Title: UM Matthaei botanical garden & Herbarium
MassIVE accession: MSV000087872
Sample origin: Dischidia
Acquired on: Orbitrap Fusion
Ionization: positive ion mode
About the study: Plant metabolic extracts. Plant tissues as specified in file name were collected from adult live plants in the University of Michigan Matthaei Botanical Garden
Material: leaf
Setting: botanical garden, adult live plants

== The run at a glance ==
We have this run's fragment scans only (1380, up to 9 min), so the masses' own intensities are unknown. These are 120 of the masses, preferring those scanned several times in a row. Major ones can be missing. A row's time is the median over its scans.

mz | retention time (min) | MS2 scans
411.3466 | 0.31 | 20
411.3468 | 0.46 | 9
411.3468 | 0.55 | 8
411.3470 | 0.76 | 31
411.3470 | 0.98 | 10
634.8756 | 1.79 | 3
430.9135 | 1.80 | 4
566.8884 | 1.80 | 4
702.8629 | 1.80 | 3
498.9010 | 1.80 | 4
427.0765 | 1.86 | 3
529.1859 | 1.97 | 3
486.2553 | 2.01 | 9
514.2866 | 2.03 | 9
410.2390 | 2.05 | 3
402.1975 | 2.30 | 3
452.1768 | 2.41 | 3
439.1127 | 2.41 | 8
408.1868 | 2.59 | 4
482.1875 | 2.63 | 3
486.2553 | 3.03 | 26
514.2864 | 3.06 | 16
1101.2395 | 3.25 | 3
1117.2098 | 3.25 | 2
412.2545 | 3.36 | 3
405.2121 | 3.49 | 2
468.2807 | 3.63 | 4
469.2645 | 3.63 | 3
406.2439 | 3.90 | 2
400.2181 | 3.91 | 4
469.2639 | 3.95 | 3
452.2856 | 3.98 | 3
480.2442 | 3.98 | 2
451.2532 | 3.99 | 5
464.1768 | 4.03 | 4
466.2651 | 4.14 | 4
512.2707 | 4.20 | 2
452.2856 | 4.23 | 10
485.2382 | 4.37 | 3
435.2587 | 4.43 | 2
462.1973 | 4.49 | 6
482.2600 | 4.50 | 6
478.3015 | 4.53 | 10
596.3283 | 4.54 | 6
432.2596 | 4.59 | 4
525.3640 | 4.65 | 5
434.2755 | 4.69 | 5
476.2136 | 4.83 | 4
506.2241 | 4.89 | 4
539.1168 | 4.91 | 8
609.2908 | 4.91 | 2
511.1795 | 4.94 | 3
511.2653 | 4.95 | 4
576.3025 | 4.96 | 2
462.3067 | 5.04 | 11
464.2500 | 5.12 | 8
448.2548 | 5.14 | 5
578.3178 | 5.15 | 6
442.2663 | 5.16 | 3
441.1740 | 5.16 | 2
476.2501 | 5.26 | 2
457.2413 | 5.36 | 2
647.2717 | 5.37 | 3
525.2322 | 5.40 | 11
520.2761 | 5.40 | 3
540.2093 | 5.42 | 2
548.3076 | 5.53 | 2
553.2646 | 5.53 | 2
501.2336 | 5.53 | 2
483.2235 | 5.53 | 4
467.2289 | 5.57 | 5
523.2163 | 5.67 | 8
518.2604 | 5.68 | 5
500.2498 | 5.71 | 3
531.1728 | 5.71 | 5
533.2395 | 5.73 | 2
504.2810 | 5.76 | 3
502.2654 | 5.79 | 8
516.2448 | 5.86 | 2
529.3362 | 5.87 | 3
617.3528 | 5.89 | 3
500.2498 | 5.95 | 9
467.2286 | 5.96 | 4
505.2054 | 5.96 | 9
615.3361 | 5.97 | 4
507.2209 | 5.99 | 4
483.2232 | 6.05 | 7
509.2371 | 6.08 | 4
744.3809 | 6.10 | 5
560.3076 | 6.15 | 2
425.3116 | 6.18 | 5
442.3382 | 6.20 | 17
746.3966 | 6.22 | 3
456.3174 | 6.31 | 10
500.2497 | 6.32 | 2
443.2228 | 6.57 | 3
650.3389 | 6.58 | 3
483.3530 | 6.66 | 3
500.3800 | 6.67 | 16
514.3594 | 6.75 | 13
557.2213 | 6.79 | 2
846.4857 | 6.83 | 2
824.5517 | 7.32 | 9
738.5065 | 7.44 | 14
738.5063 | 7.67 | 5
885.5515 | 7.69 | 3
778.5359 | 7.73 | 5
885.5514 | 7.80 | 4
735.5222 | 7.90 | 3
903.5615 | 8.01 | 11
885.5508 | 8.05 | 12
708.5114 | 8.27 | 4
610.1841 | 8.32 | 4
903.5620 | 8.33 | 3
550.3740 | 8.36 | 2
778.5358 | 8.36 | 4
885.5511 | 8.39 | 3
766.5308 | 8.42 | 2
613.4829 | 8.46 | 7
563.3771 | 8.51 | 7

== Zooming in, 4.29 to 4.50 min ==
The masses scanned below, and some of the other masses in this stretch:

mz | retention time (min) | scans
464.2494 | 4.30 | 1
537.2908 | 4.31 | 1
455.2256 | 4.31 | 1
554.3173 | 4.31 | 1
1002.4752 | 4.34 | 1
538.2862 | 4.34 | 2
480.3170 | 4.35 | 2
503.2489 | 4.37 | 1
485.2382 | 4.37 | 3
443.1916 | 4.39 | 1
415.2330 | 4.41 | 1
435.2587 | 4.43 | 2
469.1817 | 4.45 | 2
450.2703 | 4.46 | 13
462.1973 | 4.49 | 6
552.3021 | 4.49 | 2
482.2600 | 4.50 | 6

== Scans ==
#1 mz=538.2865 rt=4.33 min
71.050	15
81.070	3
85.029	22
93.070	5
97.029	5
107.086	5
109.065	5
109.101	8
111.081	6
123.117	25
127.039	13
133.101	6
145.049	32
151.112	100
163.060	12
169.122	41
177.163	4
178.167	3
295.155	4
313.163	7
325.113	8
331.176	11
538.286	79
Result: C24H44NO12+; most likely C24H40O12 as [M+NH4]+. No structure assigned.
Peak formulas, by exact mass:
  538.286: C24H44NO12+ (precursor)
  331.176: C16H27O7+
  325.113: C12H21O10+
  313.163: C16H25O6+
  169.122: C10H17O2+
  163.060: C6H11O5+
  151.112: C10H15O+
  145.049: C6H9O4+
  133.101: C10H13+
  127.039: C6H7O3+
  123.117: C9H15+
  111.081: C7H11O+
  109.101: C8H13+
  109.065: C7H9O+
  107.086: C8H11+
  97.029: C5H5O2+
  93.070: C7H9+
  85.029: C4H5O2+
  71.050: C4H7O+

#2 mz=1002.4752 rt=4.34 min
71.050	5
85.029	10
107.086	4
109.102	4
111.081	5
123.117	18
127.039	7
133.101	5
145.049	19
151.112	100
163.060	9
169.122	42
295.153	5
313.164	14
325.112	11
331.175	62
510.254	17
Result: C44H76NO24+; most likely C44H72O24 as [M+NH4]+. No structure assigned.
Peak formulas, by exact mass:
  510.254: C22H40NO12+
  331.175: C16H27O7+
  325.112: C12H21O10+
  313.164: C16H25O6+
  295.153: C16H23O5+
  169.122: C10H17O2+
  163.060: C6H11O5+
  151.112: C10H15O+
  145.049: C6H9O4+
  133.101: C10H13+
  127.039: C6H7O3+
  123.117: C9H15+
  111.081: C7H11O+
  107.086: C8H11+
  85.029: C4H5O2+
  71.050: C4H7O+
Structure candidates for C44H72O24 [M+NH4]+, most likely first:
  CC1(C(=O)OC2OC(CO)C(O)C(O)C2O)CCCC2(C)C3CCC4(OC5OC(CO)C(O)C(OC6OC(CO)C(O)C(O)C6O)C5OC5OC(CO)C(O)C(O)C5O)CC3(CCC12)CC4(C)O 0.10
  none of these 0.90

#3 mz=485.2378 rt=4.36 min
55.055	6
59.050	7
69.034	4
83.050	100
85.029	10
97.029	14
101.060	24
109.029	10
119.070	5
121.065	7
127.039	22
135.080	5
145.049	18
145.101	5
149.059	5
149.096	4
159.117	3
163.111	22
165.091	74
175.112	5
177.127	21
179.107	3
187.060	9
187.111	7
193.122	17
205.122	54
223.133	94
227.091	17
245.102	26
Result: Best ion formula, uncertain: C24H37O10+. A better scan would help confirm this.
Peak formulas, by exact mass:
  245.102: C11H17O6+
  227.091: C11H15O5+
  223.133: C13H19O3+
  205.122: C13H17O2+
  193.122: C12H17O2+
  187.111: C13H15O+
  187.060: C8H11O5+
  177.127: C12H17O+
  175.112: C12H15O+
  165.091: C10H13O2+
  163.111: C11H15O+
  149.096: C10H13O+
  149.059: C9H9O2+
  145.101: C11H13+
  145.049: C6H9O4+
  135.080: C9H11O+
  127.039: C6H7O3+
  121.065: C8H9O+
  119.070: C5H11O3+
  109.029: C6H5O2+
  101.060: C5H9O2+
  97.029: C5H5O2+
  85.029: C4H5O2+
  83.050: C5H7O+
  59.050: C3H7O+
  55.055: C4H7+

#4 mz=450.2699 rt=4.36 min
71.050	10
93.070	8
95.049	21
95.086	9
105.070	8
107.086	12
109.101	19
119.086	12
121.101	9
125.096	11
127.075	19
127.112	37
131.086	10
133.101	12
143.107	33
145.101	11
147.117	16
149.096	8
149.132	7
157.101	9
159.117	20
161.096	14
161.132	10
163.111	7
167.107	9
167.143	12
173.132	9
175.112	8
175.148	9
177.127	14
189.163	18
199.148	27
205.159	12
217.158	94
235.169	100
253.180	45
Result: Level 3: related to the [M+NH4]+ ion of Atractyloside A, CC(C)(OC1OC(CO)C(O)C(O)C1O)C1CCC(O)(CO)C2CC(=O)C(C)(O)C2C1, with -O (-15.9949 Da). Likely C21H36O9, observed as [M+NH4]+. The link is tentative.
Peak formulas, by exact mass:
  253.180: C15H25O3+
  235.169: C15H23O2+
  217.158: C15H21O+
  205.159: C14H21O+
  199.148: C15H19+
  189.163: C14H21+
  175.148: C13H19+
  173.132: C13H17+
  161.132: C12H17+
  161.096: C11H13O+
  159.117: C12H15+
  157.101: C12H13+
  149.096: C10H13O+
  147.117: C11H15+
  145.101: C11H13+
  133.101: C10H13+
  131.086: C10H11+
  121.101: C9H13+
  119.086: C9H11+
  109.101: C8H13+
  107.086: C8H11+
  105.070: C8H9+
  95.086: C7H11+
  93.070: C7H9+

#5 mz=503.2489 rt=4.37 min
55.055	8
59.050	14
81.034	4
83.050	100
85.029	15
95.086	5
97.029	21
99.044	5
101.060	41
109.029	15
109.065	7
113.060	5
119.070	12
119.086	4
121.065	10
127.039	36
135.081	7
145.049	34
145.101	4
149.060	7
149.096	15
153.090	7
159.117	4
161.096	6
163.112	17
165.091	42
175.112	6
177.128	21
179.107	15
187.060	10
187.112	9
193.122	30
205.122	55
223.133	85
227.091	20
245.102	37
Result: The ion is C24H39O11+.
Peak formulas, by exact mass:
  245.102: C11H17O6+
  227.091: C11H15O5+
  223.133: C13H19O3+
  205.122: C13H17O2+
  193.122: C12H17O2+
  187.112: C13H15O+
  187.060: C8H11O5+
  179.107: C11H15O2+
  177.128: C12H17O+
  175.112: C12H15O+
  165.091: C10H13O2+
  163.112: C11H15O+
  161.096: C11H13O+
  159.117: C12H15+
  149.096: C10H13O+
  149.060: C9H9O2+
  145.101: C11H13+
  145.049: C6H9O4+
  135.081: C9H11O+
  127.039: C6H7O3+
  121.065: C8H9O+
  119.086: C9H11+
  119.070: C5H11O3+
  113.060: C6H9O2+
  109.065: C7H9O+
  109.029: C6H5O2+
  101.060: C5H9O2+
  99.044: C5H7O2+
  97.029: C5H5O2+
  95.086: C7H11+
  85.029: C4H5O2+
  83.050: C5H7O+
  81.034: C5H5O+
  59.050: C3H7O+
  55.055: C4H7+

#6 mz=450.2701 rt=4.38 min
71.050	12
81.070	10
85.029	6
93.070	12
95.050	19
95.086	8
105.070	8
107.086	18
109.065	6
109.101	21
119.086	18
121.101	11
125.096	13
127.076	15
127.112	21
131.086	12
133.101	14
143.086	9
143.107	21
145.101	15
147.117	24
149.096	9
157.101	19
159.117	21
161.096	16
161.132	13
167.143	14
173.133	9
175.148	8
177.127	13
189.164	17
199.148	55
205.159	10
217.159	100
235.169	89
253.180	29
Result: C21H40NO9+; most likely C21H36O9 as [M+NH4]+. No structure assigned.
Peak formulas, by exact mass:
  253.180: C15H25O3+
  235.169: C15H23O2+
  217.159: C15H21O+
  205.159: C14H21O+
  199.148: C15H19+
  189.164: C14H21+
  177.127: C12H17O+
  175.148: C13H19+
  173.133: C13H17+
  167.143: C11H19O+
  161.132: C12H17+
  161.096: C11H13O+
  159.117: C12H15+
  157.101: C12H13+
  149.096: C10H13O+
  147.117: C11H15+
  145.101: C11H13+
  143.107: C8H15O2+
  143.086: C11H11+
  133.101: C10H13+
  131.086: C10H11+
  127.112: C8H15O+
  127.076: C7H11O2+
  125.096: C8H13O+
  121.101: C9H13+
  119.086: C9H11+
  109.101: C8H13+
  109.065: C7H9O+
  107.086: C8H11+
  105.070: C8H9+
  95.086: C7H11+
  95.050: C6H7O+
  93.070: C7H9+
  85.029: C4H5O2+
  81.070: C6H9+
  71.050: C4H7O+

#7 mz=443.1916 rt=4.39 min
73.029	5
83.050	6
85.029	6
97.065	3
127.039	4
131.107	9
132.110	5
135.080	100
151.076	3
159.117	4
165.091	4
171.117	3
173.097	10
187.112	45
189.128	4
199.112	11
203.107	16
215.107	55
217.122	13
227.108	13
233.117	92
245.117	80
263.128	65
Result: C21H31O10+; most likely C21H30O10 as [M+H]+. No structure assigned. Class: Prenol lipids.
Peak formulas, by exact mass:
  263.128: C15H19O4+
  245.117: C15H17O3+
  233.117: C14H17O3+
  227.108: C15H15O2+
  217.122: C14H17O2+
  215.107: C14H15O2+
  203.107: C13H15O2+
  199.112: C14H15O+
  187.112: C13H15O+
  173.097: C12H13O+
  165.091: C10H13O2+
  135.080: C9H11O+
  131.107: C7H15O2+
  85.029: C4H5O2+
  83.050: C5H7O+
  73.029: C3H5O2+
Structure candidates for C21H30O10 [M+H]+, most likely first:
  CC(C=CC1(O)C(C)=CC(=O)CC1(C)COC1OC(CO)C(O)C(O)C1O)=CC(=O)O 0.08
  CC(C=CC1(O)C(COC2OC(CO)C(O)C(O)C2O)=CC(=O)CC1(C)C)=CC(=O)O 0.05
  none of these 0.87

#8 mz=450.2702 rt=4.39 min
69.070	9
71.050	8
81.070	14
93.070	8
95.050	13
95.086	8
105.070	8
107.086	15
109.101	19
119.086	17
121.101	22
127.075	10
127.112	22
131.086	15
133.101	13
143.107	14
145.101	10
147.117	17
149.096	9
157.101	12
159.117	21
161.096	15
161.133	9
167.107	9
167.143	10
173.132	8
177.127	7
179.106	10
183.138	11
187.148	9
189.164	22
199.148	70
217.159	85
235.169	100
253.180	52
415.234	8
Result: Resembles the [M+NH4]+ spectrum of Atractyloside A (CC(C)(OC1OC(CO)C(O)C(O)C1O)C1CCC(O)(CO)C2CC(=O)C(C)(O)C2C1, m/z 466.2647); the precursor differs by -O. Likely C21H36O9, observed as [M+NH4]+. Probably one oxygen fewer (a deoxy form); the site is not known. Treat the relationship as a lead only.
Peak formulas, by exact mass:
  415.234: C21H35O8+ (H2O + NH3 lost)
  253.180: C15H25O3+
  235.169: C15H23O2+
  217.159: C15H21O+
  199.148: C15H19+
  189.164: C14H21+
  187.148: C14H19+
  173.132: C13H17+
  161.133: C12H17+
  161.096: C11H13O+
  159.117: C12H15+
  157.101: C12H13+
  149.096: C10H13O+
  147.117: C11H15+
  145.101: C11H13+
  133.101: C10H13+
  131.086: C10H11+
  121.101: C9H13+
  119.086: C9H11+
  109.101: C8H13+
  107.086: C8H11+
  105.070: C8H9+
  95.086: C7H11+
  93.070: C7H9+
  81.070: C6H9+
  69.070: C5H9+

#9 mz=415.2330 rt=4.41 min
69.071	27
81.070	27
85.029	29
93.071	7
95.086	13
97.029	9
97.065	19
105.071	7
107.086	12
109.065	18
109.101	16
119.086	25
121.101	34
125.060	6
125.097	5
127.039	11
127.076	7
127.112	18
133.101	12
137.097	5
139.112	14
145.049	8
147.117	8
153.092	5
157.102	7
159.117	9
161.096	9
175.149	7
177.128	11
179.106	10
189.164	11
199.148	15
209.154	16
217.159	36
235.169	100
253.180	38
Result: Level 3: related to the [M+H]+ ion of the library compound, CC(=O)CCC1=C(C)C(OC2OC(CO)C(O)C(O)C2O)C(O)CC1(C)C, with +C2H2 (+26.0157 Da). Likely C21H34O8, observed as [M+H]+. The scaffold is a hypothesis.
Peak formulas, by exact mass:
  253.180: C15H25O3+
  235.169: C15H23O2+
  217.159: C15H21O+
  209.154: C13H21O2+
  199.148: C15H19+
  189.164: C14H21+
  179.106: C11H15O2+
  177.128: C12H17O+
  175.149: C13H19+
  161.096: C11H13O+
  159.117: C12H15+
  157.102: C12H13+
  153.092: C9H13O2+
  147.117: C11H15+
  139.112: C9H15O+
  137.097: C9H13O+
  133.101: C10H13+
  127.039: C6H7O3+
  125.097: C8H13O+
  121.101: C9H13+
  119.086: C9H11+
  109.101: C8H13+
  109.065: C7H9O+
  107.086: C8H11+
  105.071: C8H9+
  97.029: C5H5O2+
  95.086: C7H11+
  93.071: C7H9+
  85.029: C4H5O2+
  81.070: C6H9+

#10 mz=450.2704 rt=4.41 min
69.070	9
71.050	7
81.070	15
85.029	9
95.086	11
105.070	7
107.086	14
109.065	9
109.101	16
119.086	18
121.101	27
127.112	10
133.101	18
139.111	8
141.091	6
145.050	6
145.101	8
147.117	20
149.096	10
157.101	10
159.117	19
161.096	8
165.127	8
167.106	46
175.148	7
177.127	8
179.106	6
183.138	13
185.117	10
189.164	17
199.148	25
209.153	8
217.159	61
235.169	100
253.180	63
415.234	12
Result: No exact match. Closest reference: Atractyloside A, CC(C)(OC1OC(CO)C(O)C(O)C1O)C1CCC(O)(CO)C2CC(=O)C(C)(O)C2C1 ([M+NH4]+ 466.2647), shifted by -15.9949 (-O). Ion C21H40NO9+, neutral C21H36O9. The link is tentative.
Peak formulas, by exact mass:
  415.234: C21H35O8+ (H2O + NH3 lost)
  253.180: C15H25O3+
  235.169: C15H23O2+
  217.159: C15H21O+
  199.148: C15H19+
  189.164: C14H21+
  175.148: C13H19+
  161.096: C11H13O+
  159.117: C12H15+
  157.101: C12H13+
  149.096: C10H13O+
  147.117: C11H15+
  145.101: C11H13+
  133.101: C10H13+
  121.101: C9H13+
  119.086: C9H11+
  109.101: C8H13+
  109.065: C7H9O+
  107.086: C8H11+
  105.070: C8H9+
  95.086: C7H11+
  85.029: C4H5O2+
  81.070: C6H9+
  69.070: C5H9+

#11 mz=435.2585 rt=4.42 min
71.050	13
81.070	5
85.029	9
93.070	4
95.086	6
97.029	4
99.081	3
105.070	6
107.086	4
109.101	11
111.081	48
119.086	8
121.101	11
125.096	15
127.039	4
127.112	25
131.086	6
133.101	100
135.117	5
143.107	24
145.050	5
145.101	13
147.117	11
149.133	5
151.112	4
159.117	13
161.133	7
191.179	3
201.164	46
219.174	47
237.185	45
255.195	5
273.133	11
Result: C21H39O9+; most likely C21H38O9 as [M+H]+. No structure assigned.
Peak formulas, by exact mass:
  273.133: C13H21O6+
  255.195: C15H27O3+
  237.185: C15H25O2+
  219.174: C15H23O+
  201.164: C15H21+
  161.133: C12H17+
  159.117: C12H15+
  149.133: C11H17+
  147.117: C11H15+
  145.101: C11H13+
  145.050: C6H9O4+
  143.107: C8H15O2+
  135.117: C10H15+
  133.101: C10H13+
  131.086: C10H11+
  127.112: C8H15O+
  125.096: C8H13O+
  121.101: C9H13+
  119.086: C9H11+
  111.081: C7H11O+
  109.101: C8H13+
  105.070: C8H9+
  95.086: C7H11+
  93.070: C7H9+
  85.029: C4H5O2+
  81.070: C6H9+
  71.050: C4H7O+

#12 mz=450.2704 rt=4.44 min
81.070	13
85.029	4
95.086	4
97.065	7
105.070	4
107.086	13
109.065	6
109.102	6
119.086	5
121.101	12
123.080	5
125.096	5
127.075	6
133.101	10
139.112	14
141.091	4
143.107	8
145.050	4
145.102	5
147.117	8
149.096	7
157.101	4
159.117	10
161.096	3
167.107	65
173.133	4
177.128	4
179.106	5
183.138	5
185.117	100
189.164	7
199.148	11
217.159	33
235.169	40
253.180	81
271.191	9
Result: C21H40NO9+; most likely C21H36O9 as [M+NH4]+. No structure assigned.
Peak formulas, by exact mass:
  271.191: C15H27O4+
  253.180: C15H25O3+
  235.169: C15H23O2+
  217.159: C15H21O+
  199.148: C15H19+
  189.164: C14H21+
  185.117: C10H17O3+
  183.138: C11H19O2+
  179.106: C11H15O2+
  177.128: C12H17O+
  167.107: C10H15O2+
  159.117: C12H15+
  157.101: C12H13+
  149.096: C10H13O+
  147.117: C11H15+
  145.102: C11H13+
  145.050: C6H9O4+
  143.107: C8H15O2+
  139.112: C9H15O+
  133.101: C10H13+
  127.075: C7H11O2+
  125.096: C8H13O+
  123.080: C8H11O+
  121.101: C9H13+
  119.086: C9H11+
  109.102: C8H13+
  109.065: C7H9O+
  107.086: C8H11+
  105.070: C8H9+
  97.065: C6H9O+
  95.086: C7H11+
  85.029: C4H5O2+
  81.070: C6H9+

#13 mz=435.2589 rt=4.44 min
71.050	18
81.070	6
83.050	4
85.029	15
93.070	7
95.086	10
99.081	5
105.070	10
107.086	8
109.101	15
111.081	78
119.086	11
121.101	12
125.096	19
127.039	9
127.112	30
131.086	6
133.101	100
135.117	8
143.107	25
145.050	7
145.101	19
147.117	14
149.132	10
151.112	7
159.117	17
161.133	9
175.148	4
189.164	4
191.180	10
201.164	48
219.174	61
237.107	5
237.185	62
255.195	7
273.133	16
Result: C21H39O9+; most likely C21H38O9 as [M+H]+. No structure assigned.
Peak formulas, by exact mass:
  273.133: C13H21O6+
  255.195: C15H27O3+
  237.185: C15H25O2+
  219.174: C15H23O+
  201.164: C15H21+
  191.180: C14H23+
  175.148: C13H19+
  161.133: C12H17+
  159.117: C12H15+
  151.112: C10H15O+
  149.132: C11H17+
  147.117: C11H15+
  145.101: C11H13+
  145.050: C6H9O4+
  143.107: C8H15O2+
  135.117: C10H15+
  133.101: C10H13+
  131.086: C10H11+
  127.112: C8H15O+
  127.039: C6H7O3+
  125.096: C8H13O+
  121.101: C9H13+
  119.086: C9H11+
  111.081: C7H11O+
  109.101: C8H13+
  107.086: C8H11+
  105.070: C8H9+
  99.081: C6H11O+
  95.086: C7H11+
  93.070: C7H9+
  85.029: C4H5O2+
  81.070: C6H9+
  71.050: C4H7O+

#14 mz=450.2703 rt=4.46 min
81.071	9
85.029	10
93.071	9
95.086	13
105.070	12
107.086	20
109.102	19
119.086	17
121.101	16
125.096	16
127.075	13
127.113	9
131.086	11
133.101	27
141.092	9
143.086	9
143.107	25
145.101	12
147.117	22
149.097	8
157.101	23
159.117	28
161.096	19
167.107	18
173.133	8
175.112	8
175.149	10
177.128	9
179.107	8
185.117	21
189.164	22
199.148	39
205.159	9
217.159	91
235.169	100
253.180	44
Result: C21H40NO9+; most likely C21H36O9 as [M+NH4]+. No structure assigned.
Peak formulas, by exact mass:
  253.180: C15H25O3+
  235.169: C15H23O2+
  217.159: C15H21O+
  205.159: C14H21O+
  199.148: C15H19+
  189.164: C14H21+
  185.117: C10H17O3+
  179.107: C11H15O2+
  177.128: C12H17O+
  175.149: C13H19+
  175.112: C12H15O+
  173.133: C13H17+
  167.107: C10H15O2+
  161.096: C11H13O+
  159.117: C12H15+
  157.101: C12H13+
  149.097: C10H13O+
  147.117: C11H15+
  145.101: C11H13+
  143.107: C8H15O2+
  143.086: C11H11+
  141.092: C8H13O2+
  133.101: C10H13+
  131.086: C10H11+
  127.113: C8H15O+
  127.075: C7H11O2+
  125.096: C8H13O+
  121.101: C9H13+
  119.086: C9H11+
  109.102: C8H13+
  107.086: C8H11+
  105.070: C8H9+
  95.086: C7H11+
  93.071: C7H9+
  85.029: C4H5O2+
  81.071: C6H9+

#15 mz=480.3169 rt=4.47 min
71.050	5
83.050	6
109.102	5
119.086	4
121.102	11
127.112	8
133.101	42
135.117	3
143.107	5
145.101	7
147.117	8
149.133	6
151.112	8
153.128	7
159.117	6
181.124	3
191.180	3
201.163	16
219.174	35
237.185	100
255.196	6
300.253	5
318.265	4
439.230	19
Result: C23H46NO9+; most likely C23H42O9 as [M+NH4]+. No structure assigned.
Peak formulas, by exact mass:
  300.253: C17H34NO3+
  255.196: C15H27O3+
  237.185: C15H25O2+
  219.174: C15H23O+
  201.163: C15H21+
  159.117: C12H15+
  153.128: C10H17O+
  151.112: C10H15O+
  149.133: C11H17+
  147.117: C11H15+
  145.101: C11H13+
  143.107: C8H15O2+
  133.101: C10H13+
  127.112: C8H15O+
  121.102: C9H13+
  109.102: C8H13+
  83.050: C5H7O+
  71.050: C4H7O+

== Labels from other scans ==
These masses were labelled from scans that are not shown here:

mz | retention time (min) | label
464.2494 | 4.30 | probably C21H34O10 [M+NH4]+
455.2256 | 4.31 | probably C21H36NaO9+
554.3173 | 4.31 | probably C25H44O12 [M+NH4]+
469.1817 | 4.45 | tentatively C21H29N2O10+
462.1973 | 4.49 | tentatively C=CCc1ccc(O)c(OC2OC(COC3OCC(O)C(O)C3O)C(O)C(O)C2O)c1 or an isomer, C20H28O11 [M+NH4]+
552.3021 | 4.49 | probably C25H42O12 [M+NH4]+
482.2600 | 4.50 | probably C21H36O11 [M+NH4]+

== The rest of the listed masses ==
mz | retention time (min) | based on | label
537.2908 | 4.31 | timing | probably [M+H]+ of the molecule that gives 554.3173 (C25H44O12)
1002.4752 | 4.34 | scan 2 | probably C44H72O24 [M+NH4]+
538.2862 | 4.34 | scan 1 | probably C24H40O12 [M+NH4]+
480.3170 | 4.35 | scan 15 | probably C23H42O9 [M+NH4]+
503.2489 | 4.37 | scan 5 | C24H39O11+
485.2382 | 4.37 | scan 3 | tentatively C24H37O10+
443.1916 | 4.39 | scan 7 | probably C21H30O10 [M+H]+
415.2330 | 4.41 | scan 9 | probably C21H34O8 [M+H]+
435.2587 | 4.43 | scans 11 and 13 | probably C21H38O9 [M+H]+
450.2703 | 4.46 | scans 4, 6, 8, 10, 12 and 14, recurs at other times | probably C21H36O9 [M+NH4]+ (perhaps background, or a peak's tail)

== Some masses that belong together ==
- At 4.31 min, 2 masses probably come from one molecule, C25H44O12: 554.3173 [M+NH4]+ and 537.2908 [M+H]+.